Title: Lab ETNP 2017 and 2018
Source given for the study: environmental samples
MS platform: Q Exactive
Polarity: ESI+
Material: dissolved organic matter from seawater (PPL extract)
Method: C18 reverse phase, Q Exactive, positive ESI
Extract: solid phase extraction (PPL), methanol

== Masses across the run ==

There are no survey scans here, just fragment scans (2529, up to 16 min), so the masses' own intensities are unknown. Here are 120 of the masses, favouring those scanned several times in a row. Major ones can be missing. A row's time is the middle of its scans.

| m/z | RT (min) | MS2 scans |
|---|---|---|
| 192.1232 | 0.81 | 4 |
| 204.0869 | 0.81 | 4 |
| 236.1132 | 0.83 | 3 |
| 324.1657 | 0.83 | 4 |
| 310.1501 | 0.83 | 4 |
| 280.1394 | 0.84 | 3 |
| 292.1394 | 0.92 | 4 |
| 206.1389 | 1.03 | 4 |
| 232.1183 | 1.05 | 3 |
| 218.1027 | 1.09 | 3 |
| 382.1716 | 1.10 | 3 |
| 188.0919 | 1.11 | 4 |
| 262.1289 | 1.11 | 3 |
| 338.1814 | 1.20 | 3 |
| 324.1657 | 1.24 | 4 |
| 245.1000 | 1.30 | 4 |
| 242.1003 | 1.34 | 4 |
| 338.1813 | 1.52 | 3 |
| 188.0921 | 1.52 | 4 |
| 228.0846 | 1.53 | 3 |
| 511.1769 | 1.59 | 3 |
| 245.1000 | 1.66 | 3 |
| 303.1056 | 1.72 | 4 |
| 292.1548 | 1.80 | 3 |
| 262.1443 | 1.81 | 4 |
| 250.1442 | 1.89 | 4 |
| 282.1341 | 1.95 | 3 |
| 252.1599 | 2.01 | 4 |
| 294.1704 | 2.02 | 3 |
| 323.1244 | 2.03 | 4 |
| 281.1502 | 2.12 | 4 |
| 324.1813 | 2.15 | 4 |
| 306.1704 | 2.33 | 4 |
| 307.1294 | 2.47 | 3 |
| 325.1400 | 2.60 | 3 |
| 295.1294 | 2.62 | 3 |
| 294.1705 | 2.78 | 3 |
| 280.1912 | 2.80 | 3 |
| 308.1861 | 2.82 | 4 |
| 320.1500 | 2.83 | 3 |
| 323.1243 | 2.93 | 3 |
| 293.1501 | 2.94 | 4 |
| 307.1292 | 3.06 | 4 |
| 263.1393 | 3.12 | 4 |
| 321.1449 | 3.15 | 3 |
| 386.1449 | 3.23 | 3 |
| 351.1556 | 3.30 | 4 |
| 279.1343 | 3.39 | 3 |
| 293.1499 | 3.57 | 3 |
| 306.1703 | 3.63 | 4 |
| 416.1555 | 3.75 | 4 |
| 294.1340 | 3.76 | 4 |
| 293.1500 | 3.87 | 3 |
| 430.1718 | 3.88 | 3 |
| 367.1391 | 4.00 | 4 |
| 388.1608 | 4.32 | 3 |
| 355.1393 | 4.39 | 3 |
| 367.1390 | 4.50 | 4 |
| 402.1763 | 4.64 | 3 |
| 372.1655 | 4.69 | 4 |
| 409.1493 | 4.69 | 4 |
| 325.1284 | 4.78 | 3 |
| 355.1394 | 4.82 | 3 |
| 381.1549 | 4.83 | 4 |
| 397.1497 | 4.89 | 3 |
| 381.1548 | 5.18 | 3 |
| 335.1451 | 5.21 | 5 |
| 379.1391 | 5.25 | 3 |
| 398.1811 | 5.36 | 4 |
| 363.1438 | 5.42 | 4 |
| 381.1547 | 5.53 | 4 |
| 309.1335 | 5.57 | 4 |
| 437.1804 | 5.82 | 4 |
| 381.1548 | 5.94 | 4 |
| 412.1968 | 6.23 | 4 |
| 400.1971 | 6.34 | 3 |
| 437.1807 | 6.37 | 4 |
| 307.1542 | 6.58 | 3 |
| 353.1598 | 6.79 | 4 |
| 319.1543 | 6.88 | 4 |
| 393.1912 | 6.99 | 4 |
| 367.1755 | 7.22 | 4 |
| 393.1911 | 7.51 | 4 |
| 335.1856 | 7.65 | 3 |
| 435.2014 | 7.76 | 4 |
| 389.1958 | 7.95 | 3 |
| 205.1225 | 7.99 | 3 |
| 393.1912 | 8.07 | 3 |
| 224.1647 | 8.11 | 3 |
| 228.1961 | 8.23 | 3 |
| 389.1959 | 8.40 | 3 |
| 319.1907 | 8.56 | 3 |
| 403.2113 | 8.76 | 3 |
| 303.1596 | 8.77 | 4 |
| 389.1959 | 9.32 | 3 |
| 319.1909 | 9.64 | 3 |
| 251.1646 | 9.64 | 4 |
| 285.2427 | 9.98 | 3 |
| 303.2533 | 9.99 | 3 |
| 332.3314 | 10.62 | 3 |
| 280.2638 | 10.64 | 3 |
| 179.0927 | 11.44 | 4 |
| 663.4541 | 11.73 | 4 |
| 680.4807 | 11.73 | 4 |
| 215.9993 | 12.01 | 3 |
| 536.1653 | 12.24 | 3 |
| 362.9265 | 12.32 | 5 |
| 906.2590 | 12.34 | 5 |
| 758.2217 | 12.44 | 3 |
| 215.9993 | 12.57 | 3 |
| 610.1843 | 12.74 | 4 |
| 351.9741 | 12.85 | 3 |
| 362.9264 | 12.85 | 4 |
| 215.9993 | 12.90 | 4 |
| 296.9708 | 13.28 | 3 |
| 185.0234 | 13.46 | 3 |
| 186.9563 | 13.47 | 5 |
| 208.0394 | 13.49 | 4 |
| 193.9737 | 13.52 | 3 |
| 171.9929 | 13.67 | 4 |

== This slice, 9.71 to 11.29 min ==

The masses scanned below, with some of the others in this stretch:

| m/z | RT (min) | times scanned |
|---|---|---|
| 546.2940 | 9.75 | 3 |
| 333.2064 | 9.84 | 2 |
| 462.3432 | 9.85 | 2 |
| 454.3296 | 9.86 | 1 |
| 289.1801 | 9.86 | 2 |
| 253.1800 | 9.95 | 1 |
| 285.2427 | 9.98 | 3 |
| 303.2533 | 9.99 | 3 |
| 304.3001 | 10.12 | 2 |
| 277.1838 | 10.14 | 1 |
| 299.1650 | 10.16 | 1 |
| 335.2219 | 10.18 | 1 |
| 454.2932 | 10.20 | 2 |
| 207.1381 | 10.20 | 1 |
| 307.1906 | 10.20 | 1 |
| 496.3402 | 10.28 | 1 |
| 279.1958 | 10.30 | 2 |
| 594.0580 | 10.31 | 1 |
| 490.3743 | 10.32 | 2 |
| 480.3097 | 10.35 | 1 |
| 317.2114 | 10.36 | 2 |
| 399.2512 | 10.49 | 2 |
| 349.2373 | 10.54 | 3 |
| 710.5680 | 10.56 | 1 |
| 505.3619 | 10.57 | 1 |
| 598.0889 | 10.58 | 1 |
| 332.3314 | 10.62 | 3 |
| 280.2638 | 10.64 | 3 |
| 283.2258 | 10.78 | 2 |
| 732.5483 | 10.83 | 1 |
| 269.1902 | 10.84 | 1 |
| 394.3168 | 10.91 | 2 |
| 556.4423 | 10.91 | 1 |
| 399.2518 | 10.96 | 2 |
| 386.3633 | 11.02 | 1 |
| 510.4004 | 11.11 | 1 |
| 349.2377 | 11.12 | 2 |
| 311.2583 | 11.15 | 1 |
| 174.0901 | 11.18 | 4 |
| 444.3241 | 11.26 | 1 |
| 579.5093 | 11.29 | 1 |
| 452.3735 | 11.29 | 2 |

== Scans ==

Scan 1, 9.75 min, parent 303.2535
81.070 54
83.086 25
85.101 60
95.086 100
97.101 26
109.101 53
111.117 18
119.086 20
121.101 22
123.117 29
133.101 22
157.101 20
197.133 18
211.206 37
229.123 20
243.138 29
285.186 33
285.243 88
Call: Losses from the precursor: H2O to 285.243. Tentatively the lipid MG 14:0 (C17H34O4, [M+H]+). Estimated probability 0.62.

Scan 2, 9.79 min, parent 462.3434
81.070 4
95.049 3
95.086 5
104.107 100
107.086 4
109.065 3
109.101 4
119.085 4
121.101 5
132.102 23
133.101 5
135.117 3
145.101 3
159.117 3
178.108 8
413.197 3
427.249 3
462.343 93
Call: Tentatively LDGCC 14:0, CCCCCCCCCCCCCC(=O)OCC(O)COC(OCC[N+](C)(C)C)C(=O)[O-] or a related isomer (C24H47NO7, [M+H]+). Estimated probability 0.64.
Ranked candidates for C24H47NO7 [M+H]+:
LDGCC 14:0, CCCCCCCCCCCCCC(=O)OCC(O)COC(OCC[N+](C)(C)C)C(=O)[O-] 0.43
something else 0.57

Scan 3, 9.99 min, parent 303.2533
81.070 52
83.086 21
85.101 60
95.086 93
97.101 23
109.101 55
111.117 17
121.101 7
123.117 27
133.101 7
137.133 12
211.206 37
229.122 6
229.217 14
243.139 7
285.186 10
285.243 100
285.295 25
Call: Losses from the precursor: H2O to 285.243. Tentatively the lipid MG 14:0 (C17H34O4, [M+H]+). Estimated probability 0.63.

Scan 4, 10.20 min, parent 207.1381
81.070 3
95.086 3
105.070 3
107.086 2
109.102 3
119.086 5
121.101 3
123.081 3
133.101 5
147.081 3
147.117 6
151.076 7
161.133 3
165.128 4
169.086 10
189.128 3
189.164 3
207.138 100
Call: Losses from the precursor: H2O to 189.128, C2H2O to 165.128, C4H8 to 151.076, C2H4O2 to 147.117. The ion is C13H19O2+. Estimated probability 1.00.

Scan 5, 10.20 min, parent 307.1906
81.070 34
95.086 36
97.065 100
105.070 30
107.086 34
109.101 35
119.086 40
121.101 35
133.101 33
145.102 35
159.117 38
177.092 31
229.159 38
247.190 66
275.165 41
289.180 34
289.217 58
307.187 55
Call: Losses from the precursor: H2O to 289.180, CH4O to 275.165. By mass alone: 159.117 C12H15+, 119.086 C9H11+, 109.101 C8H13+, 97.065 C6H9O+, 95.086 C7H11+.

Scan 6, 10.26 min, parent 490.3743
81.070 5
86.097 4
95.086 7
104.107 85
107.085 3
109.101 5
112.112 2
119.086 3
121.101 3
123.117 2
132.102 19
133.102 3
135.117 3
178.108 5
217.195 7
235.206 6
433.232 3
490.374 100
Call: Likely LDGCC 16:0, CCCCCCCCCCCCCCCC(=O)OCC(O)COC(OCC[N+](C)(C)C)C(=O)[O-] or a close isomer (C26H51NO7, [M+H]+). Estimated probability 0.76.

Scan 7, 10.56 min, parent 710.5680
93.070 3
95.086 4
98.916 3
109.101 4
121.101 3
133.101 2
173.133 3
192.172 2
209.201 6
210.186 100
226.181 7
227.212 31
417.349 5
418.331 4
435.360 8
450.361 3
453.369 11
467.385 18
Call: Candidate ion formulas, none certain: C40H76N3O7+, score 0.13.

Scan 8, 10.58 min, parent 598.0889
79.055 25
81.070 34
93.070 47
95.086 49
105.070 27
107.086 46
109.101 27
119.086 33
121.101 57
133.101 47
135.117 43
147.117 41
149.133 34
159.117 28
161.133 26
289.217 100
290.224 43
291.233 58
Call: By mass alone: 133.101 C10H13+, 121.101 C9H13+, 107.086 C8H11+, 95.086 C7H11+, 93.070 C7H9+.

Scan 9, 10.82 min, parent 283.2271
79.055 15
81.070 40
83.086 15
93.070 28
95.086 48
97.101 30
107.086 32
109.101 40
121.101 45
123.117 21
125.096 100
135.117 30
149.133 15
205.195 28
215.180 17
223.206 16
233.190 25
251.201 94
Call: Losses from the precursor: CH4O to 251.201, C2H4O2 to 223.206. Tentatively the lipid FA 16:2;O methyl ester (C17H30O3, [M+H]+). Estimated probability 0.83.

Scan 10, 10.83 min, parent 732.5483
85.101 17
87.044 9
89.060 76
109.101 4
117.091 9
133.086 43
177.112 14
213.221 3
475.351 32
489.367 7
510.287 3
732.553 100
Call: By mass alone: 133.086 C6H13O3+, 117.091 C6H13O2+, 89.060 C4H9O2+, 87.044 C4H7O2+, 85.101 C6H13+. Possible markers: 133.086 (polyethylene glycol unit), 89.060 (polyethylene glycol unit).

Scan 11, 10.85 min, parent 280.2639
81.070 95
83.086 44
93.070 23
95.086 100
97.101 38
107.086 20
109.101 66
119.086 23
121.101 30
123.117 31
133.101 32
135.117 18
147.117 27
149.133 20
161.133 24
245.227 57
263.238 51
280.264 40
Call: Losses from the precursor: NH3 to 263.238, H2O + NH3 to 245.227. Probably FA 18:2 amide, C18H33NO, as [M+H]+. Estimated probability 0.79.

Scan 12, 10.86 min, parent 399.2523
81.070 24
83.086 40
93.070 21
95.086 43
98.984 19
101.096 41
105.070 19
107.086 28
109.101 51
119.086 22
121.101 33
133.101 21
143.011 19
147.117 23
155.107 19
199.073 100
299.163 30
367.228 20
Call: Likely Tri(butoxyethyl)phosphate, CCCCOCCOP(=O)(OCCOCCCC)OCCOCCCC or a close isomer (C18H39O7P, [M+H]+). Estimated probability 0.83.
Ranked candidates for C18H39O7P [M+H]+:
Tri(butoxyethyl)phosphate, CCCCOCCOP(=O)(OCCOCCCC)OCCOCCCC 0.28
something else 0.72

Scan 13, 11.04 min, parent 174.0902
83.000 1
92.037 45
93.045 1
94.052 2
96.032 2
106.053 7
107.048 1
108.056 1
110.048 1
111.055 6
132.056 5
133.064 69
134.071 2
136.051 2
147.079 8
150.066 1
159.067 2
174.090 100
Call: Losses from the precursor: HCN to 147.079. By mass alone: 132.056 C7H6N3+.

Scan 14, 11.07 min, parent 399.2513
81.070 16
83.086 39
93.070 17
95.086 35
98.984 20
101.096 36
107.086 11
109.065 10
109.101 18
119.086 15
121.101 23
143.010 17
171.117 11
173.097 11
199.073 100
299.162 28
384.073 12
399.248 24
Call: Tentatively Tri(butoxyethyl)phosphate, CCCCOCCOP(=O)(OCCOCCCC)OCCOCCCC or a related isomer (C18H39O7P, [M+H]+). Estimated probability 0.67.
Ranked candidates for C18H39O7P [M+H]+:
Tri(butoxyethyl)phosphate, CCCCOCCOP(=O)(OCCOCCCC)OCCOCCCC 0.12
something else 0.88

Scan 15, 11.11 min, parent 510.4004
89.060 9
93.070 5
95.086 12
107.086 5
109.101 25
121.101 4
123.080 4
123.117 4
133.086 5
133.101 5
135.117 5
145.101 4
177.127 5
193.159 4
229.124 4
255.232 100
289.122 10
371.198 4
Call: Tentatively CCCCCCCCCCCCCC(=O)OCCOCCOCCOCCOCCOCCO or a related isomer (C26H52O8, [M+NH4]+). Estimated probability 0.51.
Ranked candidates for C26H52O8 [M+NH4]+:
CCCCCCCCCCCCCC(=O)OCCOCCOCCOCCOCCOCCO 0.23
something else 0.77

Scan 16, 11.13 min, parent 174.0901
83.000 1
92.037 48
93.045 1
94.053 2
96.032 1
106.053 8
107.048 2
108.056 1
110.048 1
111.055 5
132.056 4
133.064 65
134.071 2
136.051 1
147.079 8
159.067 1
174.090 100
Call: Losses from the precursor: HCN to 147.079. By mass alone: 132.056 C7H6N3+.

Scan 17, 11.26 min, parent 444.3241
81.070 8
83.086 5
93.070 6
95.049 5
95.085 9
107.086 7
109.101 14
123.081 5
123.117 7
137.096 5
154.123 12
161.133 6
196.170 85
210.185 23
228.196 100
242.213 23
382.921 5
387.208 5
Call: By mass alone: 154.123 C9H16NO+, 109.101 C8H13+, 107.086 C8H11+, 95.085 C7H11+, 81.070 C6H9+. Candidate ion formulas, none certain: C24H47NO4P+, score 0.45.

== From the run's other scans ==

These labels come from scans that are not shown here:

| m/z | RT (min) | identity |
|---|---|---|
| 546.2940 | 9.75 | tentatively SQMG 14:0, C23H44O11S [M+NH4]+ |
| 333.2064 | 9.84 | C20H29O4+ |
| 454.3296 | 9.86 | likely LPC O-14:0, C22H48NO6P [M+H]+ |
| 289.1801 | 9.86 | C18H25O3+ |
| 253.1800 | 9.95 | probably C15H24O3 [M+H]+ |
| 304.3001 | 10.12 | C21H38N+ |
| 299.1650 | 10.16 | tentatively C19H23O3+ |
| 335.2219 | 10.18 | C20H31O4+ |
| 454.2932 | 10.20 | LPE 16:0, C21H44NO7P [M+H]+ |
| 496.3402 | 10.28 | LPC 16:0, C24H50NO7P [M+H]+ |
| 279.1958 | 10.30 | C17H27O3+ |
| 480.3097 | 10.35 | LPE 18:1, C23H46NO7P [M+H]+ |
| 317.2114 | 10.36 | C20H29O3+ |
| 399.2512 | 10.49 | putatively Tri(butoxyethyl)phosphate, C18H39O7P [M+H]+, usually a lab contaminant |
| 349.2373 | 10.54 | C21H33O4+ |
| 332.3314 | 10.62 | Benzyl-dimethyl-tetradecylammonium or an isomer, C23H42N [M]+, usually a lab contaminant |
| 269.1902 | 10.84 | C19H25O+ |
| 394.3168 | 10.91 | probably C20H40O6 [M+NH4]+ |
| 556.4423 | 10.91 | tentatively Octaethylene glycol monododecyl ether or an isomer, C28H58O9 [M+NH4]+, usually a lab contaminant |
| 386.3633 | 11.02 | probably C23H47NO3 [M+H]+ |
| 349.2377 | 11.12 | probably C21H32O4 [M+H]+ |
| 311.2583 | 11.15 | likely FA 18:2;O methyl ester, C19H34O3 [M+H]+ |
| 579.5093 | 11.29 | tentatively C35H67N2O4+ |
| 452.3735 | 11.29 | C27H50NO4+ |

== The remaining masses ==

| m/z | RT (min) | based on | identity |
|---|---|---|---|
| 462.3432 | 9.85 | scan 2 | tentatively LDGCC 14:0 or an isomer, C24H47NO7 [M+H]+ |
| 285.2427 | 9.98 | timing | probably [M+H-H2O]+ of the molecule that gives 303.2533 (tentatively MG 14:0) |
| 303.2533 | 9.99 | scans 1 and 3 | tentatively MG 14:0, C17H34O4 [M+H]+ |
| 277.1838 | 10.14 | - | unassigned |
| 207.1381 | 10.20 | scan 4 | C13H19O2+ |
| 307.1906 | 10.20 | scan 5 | unassigned |
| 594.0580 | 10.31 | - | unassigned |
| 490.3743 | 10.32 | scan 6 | likely LDGCC 16:0 or an isomer, C26H51NO7 [M+H]+ |
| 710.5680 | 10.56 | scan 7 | unassigned |
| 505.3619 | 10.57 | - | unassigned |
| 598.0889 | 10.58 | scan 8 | unassigned |
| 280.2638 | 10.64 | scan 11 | likely FA 18:2 amide, C18H33NO [M+H]+ |
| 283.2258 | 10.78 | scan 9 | tentatively FA 16:2;O methyl ester, C17H30O3 [M+H]+ |
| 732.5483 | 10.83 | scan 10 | unassigned |
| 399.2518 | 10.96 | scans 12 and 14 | likely Tri(butoxyethyl)phosphate or an isomer, C18H39O7P [M+H]+, usually a lab contaminant |
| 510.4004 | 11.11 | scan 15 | tentatively CCCCCCCCCCCCCC(=O)OCCOCCOCCOCCOCCOCCO or an isomer, C26H52O8 [M+NH4]+, usually a lab contaminant |
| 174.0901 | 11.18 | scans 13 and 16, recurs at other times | unassigned (perhaps background, or a peak's tail) |
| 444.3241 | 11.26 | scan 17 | unassigned |

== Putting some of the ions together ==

- At 9.99 min, 2 masses probably come from one molecule, tentatively MG 14:0 (C17H34O4): 303.2533 [M+H]+ and 285.2427 [M+H-H2O]+.